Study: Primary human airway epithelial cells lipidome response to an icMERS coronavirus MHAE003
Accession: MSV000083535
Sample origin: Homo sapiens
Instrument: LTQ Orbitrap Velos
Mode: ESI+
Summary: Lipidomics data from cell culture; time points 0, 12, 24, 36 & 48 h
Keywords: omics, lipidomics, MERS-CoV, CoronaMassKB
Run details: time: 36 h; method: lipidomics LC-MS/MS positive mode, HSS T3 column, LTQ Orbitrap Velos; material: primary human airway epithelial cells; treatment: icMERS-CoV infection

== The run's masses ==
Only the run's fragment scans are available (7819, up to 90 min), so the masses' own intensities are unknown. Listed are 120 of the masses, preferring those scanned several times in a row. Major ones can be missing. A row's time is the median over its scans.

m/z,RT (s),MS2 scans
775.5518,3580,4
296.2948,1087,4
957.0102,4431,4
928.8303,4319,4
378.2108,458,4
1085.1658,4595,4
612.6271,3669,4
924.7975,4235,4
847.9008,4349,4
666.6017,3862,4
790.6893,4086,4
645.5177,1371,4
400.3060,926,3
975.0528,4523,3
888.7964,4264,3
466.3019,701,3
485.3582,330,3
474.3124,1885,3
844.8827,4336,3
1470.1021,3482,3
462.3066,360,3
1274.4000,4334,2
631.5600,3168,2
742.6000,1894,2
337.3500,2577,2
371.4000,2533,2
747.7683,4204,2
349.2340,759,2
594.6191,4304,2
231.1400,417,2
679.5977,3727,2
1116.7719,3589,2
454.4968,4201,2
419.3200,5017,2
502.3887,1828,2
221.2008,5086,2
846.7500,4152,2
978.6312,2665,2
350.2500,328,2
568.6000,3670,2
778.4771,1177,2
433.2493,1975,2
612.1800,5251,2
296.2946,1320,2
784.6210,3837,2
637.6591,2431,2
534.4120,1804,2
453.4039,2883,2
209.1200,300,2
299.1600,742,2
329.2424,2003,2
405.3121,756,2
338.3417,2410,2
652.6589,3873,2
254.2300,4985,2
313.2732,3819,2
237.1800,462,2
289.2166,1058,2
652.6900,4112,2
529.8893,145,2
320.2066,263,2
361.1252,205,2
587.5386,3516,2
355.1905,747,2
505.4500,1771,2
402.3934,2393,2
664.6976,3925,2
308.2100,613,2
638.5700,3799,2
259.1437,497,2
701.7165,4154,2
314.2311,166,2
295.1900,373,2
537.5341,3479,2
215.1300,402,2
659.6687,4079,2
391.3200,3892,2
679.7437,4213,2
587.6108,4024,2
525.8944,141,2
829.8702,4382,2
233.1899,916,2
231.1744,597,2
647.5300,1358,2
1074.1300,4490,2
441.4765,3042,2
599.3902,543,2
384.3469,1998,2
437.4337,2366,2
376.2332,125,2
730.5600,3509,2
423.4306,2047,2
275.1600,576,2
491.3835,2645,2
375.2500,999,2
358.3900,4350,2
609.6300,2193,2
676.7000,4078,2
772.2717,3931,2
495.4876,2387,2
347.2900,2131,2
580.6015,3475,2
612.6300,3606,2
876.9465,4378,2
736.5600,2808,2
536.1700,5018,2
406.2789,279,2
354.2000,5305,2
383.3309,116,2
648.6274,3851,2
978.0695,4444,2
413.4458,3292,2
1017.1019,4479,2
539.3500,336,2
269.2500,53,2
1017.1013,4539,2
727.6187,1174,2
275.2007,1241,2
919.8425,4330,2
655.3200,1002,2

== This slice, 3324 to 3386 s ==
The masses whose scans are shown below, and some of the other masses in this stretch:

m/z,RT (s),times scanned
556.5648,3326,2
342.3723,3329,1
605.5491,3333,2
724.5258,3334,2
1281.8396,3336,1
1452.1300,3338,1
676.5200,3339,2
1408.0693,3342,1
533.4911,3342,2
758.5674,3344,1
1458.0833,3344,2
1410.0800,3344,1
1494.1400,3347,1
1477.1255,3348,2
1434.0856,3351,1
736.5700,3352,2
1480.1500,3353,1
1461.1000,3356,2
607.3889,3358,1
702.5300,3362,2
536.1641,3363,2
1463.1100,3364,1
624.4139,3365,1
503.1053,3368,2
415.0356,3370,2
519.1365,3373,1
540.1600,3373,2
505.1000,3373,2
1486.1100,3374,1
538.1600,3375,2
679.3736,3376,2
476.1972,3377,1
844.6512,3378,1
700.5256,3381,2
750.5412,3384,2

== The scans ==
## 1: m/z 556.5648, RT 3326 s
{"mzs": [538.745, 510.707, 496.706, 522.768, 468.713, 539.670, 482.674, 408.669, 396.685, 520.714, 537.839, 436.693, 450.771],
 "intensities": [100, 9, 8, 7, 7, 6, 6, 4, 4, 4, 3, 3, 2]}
Ion formula probably C35H74NO3+. This scan alone may not settle the call. Some main peaks are unassigned, so the spectrum may be mixed.

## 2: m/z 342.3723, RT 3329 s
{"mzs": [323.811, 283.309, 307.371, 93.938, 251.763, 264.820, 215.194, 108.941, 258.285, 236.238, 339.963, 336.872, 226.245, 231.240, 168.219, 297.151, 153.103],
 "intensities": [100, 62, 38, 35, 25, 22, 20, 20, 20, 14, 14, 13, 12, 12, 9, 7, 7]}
Ion formula C22H48NO+; adduct and structure open. This scan alone may not settle the call. Some main peaks are unassigned, so the spectrum may be mixed.

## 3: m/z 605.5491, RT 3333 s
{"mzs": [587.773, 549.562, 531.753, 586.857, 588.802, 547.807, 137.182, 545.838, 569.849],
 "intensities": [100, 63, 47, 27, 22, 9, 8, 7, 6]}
Ion formula C39H73O4+; adduct and structure open. This scan alone may not settle the call.

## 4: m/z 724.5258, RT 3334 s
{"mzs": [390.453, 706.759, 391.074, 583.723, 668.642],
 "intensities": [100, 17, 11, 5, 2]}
Ion formula probably C41H75NO7P+. Some main peaks are unassigned, so the spectrum may be mixed.

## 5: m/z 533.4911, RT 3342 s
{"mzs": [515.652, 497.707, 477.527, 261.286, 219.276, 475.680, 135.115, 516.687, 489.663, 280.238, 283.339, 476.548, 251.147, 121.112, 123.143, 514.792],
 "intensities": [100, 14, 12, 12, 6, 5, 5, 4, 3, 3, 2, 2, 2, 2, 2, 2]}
Ion formula C35H65O3+; adduct and structure open. This scan alone may not settle the call. Some main peaks are unassigned, so the spectrum may be mixed.

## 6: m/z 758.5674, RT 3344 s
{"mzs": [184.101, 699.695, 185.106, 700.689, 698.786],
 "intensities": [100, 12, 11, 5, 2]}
Ion formula probably C42H81NO8P+. Estimated probability 0.74.

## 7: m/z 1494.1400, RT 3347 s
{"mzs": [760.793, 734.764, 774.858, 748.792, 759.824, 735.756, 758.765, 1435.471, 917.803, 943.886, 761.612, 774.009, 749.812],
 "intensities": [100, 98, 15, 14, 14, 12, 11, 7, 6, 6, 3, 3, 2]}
Ion formula probably C80H164N2NaO16P2+. Another ion of the same compound would help confirm this. Some main peaks are unassigned, so the spectrum may be mixed.

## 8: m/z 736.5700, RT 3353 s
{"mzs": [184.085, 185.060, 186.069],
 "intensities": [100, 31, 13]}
Ion formula probably C43H78NO8+. This scan alone may not settle the call. Some main peaks are unassigned, so the spectrum may be mixed.

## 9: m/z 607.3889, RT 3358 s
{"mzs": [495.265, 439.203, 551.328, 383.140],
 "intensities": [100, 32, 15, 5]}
C38H56O4P+; most likely C38H55O4P as [M+H]+. No structure assigned. Estimated probability 0.88. Class: Organic phosphoric acids and derivatives.
Chance of each structure for C38H55O4P [M+H]+: CC(C)(C)c1ccc(OP(=O)(Oc2ccc(C(C)(C)C)cc2C(C)(C)C)Oc2ccc(C(C)(C)C)cc2C(C)(C)C)cc1 (in silico): 16%; (2-tert-butylphenyl) bis(2,4-ditert-butylphenyl) phosphate, CC(C)(C)c1ccc(OP(=O)(Oc2ccccc2C(C)(C)C)Oc2ccc(C(C)(C)C)cc2C(C)(C)C)c(C(C)(C)C)c1: 4%; not listed: 80%
Assigned peaks: 383.140: C22H24O4P+; 439.203: C26H32O4P+; 495.265: C30H40O4P+; 551.328: C34H48O4P+ loss of C4H8

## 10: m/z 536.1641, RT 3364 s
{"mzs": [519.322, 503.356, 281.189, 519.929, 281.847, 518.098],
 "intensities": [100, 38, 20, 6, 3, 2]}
Likely siloxane background ion. This scan alone may not settle the call. Estimated probability 0.93.

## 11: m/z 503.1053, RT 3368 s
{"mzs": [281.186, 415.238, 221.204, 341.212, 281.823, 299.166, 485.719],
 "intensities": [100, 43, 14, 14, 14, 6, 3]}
Likely siloxane background ion. This scan alone may not settle the call. Estimated probability 0.93.

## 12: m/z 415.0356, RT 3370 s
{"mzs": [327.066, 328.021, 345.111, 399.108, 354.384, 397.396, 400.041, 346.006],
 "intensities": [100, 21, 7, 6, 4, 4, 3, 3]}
Likely inorganic or metal-containing ion. This scan alone may not settle the call. Estimated probability 0.78.

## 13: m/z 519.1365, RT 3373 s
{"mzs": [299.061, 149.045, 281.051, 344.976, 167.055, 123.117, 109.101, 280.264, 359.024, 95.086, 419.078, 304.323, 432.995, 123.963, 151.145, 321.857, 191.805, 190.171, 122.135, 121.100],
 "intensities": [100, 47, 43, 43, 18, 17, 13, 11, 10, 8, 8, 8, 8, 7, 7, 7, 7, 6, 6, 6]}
Fragments with one fitting formula: 123.117 C9H15+, 109.101 C8H13+, 95.086 C7H11+. Formula: undetermined. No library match.

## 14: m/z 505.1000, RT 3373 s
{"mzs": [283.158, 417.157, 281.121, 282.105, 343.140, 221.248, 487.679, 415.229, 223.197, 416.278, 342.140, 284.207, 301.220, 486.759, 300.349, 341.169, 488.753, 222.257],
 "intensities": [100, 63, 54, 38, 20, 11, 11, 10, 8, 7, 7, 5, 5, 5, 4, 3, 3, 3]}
Likely siloxane background ion. This scan alone may not settle the call. Estimated probability 0.93.

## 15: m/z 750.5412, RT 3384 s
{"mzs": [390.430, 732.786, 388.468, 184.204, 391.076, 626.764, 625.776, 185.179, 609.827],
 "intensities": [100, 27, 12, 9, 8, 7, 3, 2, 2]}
Ion formula C43H77NO7P+; adduct and structure open. This scan alone may not settle the call. Some main peaks are unassigned, so the spectrum may be mixed.

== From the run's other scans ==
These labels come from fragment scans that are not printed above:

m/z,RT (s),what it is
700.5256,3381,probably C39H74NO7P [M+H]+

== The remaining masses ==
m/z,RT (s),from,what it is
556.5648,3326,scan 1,tentatively C35H74NO3+ (the spectrum may be mixed)
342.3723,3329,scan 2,probably C22H48NO+ (the spectrum may be mixed)
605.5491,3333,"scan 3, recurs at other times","probably C39H73O4+ (perhaps background, or a peak's tail)"
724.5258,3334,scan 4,tentatively C41H75NO7P+ (the spectrum may be mixed)
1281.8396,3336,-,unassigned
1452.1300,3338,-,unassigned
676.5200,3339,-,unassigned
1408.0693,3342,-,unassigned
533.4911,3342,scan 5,probably C35H65O3+ (the spectrum may be mixed)
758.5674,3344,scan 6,tentatively C42H81NO8P+
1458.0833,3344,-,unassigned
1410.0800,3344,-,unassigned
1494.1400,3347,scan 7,tentatively C80H164N2NaO16P2+ (the spectrum may be mixed)
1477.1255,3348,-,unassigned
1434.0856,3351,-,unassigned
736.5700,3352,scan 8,tentatively C43H78NO8+ (the spectrum may be mixed)
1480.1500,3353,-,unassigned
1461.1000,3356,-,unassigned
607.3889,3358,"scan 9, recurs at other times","probably C38H55O4P [M+H]+ (perhaps background, or a peak's tail)"
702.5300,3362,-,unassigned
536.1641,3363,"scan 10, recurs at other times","probably a siloxane background ion (perhaps background, or a peak's tail)"
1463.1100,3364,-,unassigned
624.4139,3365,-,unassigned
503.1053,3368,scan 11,probably a siloxane background ion
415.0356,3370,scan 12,probably an inorganic or metal-containing ion
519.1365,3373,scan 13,unassigned
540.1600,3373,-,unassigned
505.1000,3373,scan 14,probably a siloxane background ion
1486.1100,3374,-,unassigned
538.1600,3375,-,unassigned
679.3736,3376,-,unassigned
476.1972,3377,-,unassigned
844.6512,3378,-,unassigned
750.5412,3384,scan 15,probably C43H77NO7P+ (the spectrum may be mixed)